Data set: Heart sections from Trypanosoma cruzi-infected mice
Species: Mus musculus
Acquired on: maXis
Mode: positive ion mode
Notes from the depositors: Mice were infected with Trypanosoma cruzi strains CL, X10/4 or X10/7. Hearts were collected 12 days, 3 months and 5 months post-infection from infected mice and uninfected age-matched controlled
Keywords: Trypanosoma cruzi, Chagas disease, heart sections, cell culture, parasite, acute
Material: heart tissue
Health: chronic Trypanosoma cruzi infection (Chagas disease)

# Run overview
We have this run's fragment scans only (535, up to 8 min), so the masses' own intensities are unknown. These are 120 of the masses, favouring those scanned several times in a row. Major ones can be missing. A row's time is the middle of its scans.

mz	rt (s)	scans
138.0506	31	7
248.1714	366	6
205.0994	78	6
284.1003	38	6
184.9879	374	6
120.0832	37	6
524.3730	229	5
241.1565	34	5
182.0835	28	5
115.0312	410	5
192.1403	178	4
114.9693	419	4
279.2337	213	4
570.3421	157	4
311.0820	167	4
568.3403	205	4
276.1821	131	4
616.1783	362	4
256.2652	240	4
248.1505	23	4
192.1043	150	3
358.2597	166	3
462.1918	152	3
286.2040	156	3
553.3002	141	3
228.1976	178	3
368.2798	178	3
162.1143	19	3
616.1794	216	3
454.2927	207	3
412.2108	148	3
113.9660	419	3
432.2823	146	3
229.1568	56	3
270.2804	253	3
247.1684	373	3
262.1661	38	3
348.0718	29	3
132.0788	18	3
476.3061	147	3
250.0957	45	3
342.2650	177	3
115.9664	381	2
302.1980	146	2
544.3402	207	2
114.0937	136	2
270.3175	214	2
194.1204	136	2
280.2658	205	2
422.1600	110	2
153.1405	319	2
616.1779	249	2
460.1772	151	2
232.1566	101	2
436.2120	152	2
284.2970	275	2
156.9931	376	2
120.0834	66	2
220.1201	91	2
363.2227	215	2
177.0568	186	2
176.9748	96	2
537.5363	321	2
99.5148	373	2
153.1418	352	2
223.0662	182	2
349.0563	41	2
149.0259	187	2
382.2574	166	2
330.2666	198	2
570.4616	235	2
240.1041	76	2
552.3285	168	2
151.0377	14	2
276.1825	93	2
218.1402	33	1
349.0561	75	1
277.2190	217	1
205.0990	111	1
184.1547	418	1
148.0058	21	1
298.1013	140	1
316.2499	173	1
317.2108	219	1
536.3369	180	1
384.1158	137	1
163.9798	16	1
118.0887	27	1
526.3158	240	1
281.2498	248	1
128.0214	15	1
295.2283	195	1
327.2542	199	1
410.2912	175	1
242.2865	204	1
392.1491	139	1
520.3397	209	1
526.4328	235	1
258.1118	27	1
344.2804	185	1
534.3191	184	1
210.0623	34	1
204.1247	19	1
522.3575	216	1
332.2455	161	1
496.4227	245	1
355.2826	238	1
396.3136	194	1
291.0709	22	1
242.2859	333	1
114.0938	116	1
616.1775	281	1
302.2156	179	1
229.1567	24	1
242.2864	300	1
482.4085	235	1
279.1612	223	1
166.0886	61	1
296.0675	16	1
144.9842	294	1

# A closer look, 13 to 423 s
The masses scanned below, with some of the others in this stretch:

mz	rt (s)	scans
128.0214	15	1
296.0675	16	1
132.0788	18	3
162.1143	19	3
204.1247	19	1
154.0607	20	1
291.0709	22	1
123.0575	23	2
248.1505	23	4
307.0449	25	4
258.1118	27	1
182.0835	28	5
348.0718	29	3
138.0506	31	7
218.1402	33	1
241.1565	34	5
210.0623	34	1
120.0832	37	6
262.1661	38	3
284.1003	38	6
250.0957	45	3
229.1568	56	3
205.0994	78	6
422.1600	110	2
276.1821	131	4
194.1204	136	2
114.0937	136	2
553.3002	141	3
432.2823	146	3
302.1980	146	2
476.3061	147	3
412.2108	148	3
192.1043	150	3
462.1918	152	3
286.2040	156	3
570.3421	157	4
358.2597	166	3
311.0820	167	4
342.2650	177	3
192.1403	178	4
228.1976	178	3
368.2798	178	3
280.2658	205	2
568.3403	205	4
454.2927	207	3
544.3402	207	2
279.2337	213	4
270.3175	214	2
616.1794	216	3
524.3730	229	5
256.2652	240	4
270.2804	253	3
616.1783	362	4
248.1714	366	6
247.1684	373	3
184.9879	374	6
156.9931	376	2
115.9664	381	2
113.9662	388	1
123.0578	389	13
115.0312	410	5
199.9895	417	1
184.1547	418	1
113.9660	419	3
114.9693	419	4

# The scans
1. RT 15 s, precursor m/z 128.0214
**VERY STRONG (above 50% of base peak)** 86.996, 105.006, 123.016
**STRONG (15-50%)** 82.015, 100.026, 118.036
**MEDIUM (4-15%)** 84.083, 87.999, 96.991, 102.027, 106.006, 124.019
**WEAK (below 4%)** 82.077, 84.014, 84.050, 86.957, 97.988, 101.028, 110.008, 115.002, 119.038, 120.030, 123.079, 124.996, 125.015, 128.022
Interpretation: Mass differences fit CO to 100.026, CH2O2 to 82.015. Formula: undetermined. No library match.

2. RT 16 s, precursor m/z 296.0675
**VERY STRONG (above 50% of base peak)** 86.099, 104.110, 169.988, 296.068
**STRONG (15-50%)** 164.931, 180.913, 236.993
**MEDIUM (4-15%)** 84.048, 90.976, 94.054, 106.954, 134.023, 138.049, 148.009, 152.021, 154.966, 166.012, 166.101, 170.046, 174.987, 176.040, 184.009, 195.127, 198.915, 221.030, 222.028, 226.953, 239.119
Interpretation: Ion formula probably C8H20KNO6P+. This scan alone may not settle the call. Much of the strong signal is not assigned to this ion.

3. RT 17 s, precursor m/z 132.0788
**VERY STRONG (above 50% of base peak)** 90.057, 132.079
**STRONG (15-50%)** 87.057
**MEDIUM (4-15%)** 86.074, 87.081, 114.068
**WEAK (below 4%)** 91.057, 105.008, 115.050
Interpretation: Mass differences fit CH3NO to 87.057. Low-mass fragments fit 87.057 C3H7N2O+. Formula: undetermined. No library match.

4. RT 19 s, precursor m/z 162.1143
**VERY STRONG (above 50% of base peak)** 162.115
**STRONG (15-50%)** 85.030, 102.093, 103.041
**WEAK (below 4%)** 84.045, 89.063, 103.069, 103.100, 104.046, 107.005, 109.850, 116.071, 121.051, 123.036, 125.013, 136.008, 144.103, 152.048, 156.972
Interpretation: Mass differences fit C3H9N to 103.041, C2H4O2 to 102.093. Formula: undetermined. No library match.

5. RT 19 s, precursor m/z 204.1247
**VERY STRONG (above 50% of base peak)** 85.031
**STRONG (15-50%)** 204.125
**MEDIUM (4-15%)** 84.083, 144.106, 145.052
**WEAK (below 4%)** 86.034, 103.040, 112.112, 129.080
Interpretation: Ion formula probably C9H18NO4+. This scan alone may not settle the call. Much of the strong signal is not assigned to this ion.

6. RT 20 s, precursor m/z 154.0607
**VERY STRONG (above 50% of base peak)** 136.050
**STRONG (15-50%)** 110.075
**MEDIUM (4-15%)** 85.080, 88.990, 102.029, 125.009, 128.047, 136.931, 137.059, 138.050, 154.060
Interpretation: Ion C6H8N3O2+, likely [M+H]+ of C6H7N3O2; structure open. This scan alone may not settle the call. Confidence 0.84.
Fragment ions: 128.047 C4H6N3O2+ loss of C2H2; 136.050 C6H6N3O+ loss of H2O; 154.060 precursor

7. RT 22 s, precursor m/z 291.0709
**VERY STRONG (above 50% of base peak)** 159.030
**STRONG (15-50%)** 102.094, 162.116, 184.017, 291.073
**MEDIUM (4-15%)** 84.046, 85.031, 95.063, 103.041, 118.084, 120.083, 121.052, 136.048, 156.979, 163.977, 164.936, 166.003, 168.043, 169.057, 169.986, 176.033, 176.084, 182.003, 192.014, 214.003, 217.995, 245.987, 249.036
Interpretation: The ion is C10H12N4NaO5+. This scan alone may not settle the call.

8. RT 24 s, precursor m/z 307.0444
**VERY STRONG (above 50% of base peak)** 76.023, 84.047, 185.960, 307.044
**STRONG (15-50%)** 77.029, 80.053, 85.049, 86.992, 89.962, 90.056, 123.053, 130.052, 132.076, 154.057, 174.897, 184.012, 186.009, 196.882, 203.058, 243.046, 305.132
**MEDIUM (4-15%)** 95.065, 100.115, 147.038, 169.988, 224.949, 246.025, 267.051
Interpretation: Low-mass fragments fit 90.056 C3H8NO2+. Formula: undetermined. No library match.

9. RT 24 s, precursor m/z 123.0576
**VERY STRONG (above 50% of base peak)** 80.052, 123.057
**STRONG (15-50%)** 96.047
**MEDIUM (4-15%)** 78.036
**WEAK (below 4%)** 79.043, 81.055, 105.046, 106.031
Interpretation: Ion formula probably C4H12O2P+. May be an in-source fragment. Much of the strong signal is not assigned to this ion.

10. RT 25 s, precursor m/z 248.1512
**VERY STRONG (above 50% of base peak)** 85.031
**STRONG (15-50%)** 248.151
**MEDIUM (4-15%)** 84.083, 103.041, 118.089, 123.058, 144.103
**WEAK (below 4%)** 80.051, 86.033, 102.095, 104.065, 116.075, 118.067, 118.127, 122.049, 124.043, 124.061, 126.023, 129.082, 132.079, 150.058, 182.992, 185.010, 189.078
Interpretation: The ion is C11H22NO5+. This scan alone may not settle the call. Much of the strong signal is not assigned to this ion.

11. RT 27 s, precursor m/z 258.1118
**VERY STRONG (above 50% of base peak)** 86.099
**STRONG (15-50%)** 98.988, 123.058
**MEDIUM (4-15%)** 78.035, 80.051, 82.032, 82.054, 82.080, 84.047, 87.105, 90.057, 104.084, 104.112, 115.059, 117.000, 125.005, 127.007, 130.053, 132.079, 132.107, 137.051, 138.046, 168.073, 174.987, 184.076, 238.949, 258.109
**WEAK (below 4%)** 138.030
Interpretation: The ion is C8H21NO6P+. This scan alone may not settle the call. Much of the strong signal is not assigned to this ion.

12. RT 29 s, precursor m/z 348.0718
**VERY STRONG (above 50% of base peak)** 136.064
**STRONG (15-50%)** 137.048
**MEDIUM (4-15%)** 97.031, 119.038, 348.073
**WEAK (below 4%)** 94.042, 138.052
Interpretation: Likely adenosine 5'-monophosphate, Nc1ncnc2c1ncn2C1OC(COP(=O)(O)O)C(O)C1O (C10H14N5O7P, [M+H]+). Confidence 0.81. Class: Purine nucleotides.
Possible structures for C10H14N5O7P [M+H]+ (probability): adenosine 5'-monophosphate, Nc1ncnc2c1ncn2C1OC(COP(=O)(O)O)C(O)C1O (0.81); 3'-AMP, Nc1ncnc2c1ncn2C1OC(CO)C(OP(=O)(O)O)C1O (0.03); other (0.16)

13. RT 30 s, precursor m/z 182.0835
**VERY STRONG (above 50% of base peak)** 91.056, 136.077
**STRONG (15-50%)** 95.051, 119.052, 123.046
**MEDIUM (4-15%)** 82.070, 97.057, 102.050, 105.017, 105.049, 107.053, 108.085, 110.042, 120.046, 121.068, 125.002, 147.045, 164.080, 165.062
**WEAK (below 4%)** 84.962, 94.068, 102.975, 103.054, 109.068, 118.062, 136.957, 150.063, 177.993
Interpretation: Mass differences fit CH2O2 to 136.077. Low-mass fragments fit 95.051 C6H7O+. Formula: undetermined. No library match.

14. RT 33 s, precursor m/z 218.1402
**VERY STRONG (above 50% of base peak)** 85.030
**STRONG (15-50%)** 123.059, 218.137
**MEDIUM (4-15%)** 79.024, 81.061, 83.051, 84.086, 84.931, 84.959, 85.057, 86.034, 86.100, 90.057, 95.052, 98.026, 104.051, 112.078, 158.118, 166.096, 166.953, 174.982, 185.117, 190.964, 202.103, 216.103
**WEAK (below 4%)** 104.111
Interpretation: The ion is C10H20NO4+. This scan alone may not settle the call. Much of the strong signal is not assigned to this ion.

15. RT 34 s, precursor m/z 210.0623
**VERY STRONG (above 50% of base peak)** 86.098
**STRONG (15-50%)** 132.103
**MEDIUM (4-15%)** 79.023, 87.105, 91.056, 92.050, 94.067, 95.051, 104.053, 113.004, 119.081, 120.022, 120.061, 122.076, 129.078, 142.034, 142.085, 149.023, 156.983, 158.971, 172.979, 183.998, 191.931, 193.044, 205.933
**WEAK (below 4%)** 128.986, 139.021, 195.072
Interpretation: Low-mass fragments fit 119.081 C4H11N2O2+, 92.050 C6H6N+. Formula: undetermined. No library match.

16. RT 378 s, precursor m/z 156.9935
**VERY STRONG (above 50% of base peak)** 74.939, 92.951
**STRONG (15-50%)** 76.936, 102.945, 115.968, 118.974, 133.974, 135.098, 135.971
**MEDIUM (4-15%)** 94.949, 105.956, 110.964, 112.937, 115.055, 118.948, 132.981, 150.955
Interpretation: Reads as inorganic or metal-containing ion. Confidence 0.80.

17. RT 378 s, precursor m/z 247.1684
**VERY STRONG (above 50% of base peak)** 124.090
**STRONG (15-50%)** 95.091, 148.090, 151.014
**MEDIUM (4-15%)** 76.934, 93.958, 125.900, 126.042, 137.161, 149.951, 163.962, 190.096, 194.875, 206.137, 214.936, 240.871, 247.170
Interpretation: The ion is C12H19N6+. This scan alone may not settle the call. Much of the strong signal is not assigned to this ion.

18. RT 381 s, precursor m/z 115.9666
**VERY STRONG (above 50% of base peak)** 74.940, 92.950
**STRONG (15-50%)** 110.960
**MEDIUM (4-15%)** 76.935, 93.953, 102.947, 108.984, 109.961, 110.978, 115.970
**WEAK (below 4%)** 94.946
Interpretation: Reads as inorganic or metal-containing ion. Confidence 0.80.

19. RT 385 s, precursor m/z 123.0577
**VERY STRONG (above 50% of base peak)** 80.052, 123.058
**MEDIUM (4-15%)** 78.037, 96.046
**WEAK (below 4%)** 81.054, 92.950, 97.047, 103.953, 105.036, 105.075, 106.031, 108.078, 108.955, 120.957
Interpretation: Mass differences fit HCN to 96.046, HNCO to 80.052, CH3NO to 78.037. Low-mass fragments fit 96.046 C5H6NO+. Formula: undetermined. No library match.

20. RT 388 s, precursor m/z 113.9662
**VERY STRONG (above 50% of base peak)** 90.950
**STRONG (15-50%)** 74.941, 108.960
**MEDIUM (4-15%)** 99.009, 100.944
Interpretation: Reads as inorganic or metal-containing ion. This scan alone may not settle the call. Confidence 0.76.

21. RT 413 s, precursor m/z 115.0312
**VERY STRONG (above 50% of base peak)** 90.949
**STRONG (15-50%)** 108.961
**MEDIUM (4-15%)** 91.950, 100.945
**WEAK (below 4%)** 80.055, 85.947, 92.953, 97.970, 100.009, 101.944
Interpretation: Reads as inorganic or metal-containing ion. Confidence 0.80.

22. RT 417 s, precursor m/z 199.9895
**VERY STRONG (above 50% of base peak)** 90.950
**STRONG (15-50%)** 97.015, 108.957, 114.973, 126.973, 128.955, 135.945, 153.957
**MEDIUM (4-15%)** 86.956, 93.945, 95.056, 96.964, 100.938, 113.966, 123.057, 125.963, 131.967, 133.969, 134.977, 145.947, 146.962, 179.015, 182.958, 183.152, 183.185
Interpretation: Reads as inorganic or metal-containing ion. This scan alone may not settle the call. Confidence 0.77.

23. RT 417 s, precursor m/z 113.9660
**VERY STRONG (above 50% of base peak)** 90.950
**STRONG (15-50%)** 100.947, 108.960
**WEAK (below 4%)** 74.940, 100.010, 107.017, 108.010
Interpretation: Reads as inorganic or metal-containing ion. This scan alone may not settle the call. Confidence 0.71.

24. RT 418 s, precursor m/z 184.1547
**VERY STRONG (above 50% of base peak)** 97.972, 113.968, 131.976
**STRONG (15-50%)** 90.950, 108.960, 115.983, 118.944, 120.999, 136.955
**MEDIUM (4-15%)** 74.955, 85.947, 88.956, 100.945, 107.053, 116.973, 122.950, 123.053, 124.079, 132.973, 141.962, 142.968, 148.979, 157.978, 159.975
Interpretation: Reads as inorganic or metal-containing ion. This scan alone may not settle the call. Confidence 0.78.

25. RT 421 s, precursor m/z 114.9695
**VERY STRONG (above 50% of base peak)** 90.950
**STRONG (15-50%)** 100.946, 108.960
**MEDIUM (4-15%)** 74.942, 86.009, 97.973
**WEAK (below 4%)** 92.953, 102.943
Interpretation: Reads as inorganic or metal-containing ion. Confidence 0.80.

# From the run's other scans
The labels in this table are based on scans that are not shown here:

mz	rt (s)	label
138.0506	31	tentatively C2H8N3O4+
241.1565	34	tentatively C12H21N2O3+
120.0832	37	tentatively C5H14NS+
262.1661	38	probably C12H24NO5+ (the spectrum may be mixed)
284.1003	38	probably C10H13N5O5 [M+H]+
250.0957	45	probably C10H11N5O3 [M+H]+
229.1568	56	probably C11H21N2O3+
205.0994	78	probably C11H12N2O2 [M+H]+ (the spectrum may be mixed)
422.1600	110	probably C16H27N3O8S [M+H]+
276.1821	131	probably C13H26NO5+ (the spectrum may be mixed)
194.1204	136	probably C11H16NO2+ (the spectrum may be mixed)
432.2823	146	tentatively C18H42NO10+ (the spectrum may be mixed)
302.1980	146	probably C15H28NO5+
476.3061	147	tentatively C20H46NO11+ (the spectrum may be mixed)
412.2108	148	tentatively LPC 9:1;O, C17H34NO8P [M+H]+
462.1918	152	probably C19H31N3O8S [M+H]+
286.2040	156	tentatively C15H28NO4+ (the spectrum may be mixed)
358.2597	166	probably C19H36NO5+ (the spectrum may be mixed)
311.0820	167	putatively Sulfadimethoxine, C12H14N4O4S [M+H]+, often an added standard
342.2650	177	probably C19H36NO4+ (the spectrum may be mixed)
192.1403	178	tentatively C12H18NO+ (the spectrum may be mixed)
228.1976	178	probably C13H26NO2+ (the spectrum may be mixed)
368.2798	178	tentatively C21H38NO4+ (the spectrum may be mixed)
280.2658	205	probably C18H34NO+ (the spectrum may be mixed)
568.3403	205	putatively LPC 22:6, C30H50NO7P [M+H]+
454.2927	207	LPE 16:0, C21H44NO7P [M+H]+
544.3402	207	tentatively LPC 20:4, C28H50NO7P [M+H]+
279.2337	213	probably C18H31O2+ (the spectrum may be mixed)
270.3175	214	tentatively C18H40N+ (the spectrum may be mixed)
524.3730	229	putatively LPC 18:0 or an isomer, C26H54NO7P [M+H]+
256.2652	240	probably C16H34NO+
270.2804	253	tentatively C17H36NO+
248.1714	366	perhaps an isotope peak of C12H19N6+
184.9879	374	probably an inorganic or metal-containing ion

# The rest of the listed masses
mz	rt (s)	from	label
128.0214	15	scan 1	not assigned
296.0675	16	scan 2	tentatively C8H20KNO6P+ (the spectrum may be mixed)
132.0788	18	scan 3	not assigned
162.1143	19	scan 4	not assigned
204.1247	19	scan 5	tentatively C9H18NO4+ (the spectrum may be mixed)
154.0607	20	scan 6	probably C6H7N3O2 [M+H]+
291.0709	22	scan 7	probably C10H12N4NaO5+
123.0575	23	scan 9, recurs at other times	tentatively C4H12O2P+ (the spectrum may be mixed) (perhaps background, or a peak's tail)
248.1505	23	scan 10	probably C11H22NO5+ (the spectrum may be mixed)
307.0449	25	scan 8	not assigned
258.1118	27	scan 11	probably C8H21NO6P+ (the spectrum may be mixed)
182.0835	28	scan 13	not assigned
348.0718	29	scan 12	likely adenosine 5'-monophosphate, C10H14N5O7P [M+H]+
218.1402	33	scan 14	probably C10H20NO4+ (the spectrum may be mixed)
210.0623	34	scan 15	not assigned
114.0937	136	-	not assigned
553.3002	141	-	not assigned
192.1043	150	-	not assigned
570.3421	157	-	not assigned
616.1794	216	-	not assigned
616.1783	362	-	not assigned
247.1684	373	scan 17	probably C12H19N6+ (the spectrum may be mixed)
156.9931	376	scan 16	probably an inorganic or metal-containing ion
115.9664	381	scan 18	probably an inorganic or metal-containing ion
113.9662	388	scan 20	probably an inorganic or metal-containing ion
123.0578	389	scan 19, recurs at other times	not assigned (perhaps background, or a peak's tail)
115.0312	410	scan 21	probably an inorganic or metal-containing ion
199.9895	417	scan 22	probably an inorganic or metal-containing ion
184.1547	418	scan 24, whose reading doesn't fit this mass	not assigned
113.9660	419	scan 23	probably an inorganic or metal-containing ion
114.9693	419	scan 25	probably an inorganic or metal-containing ion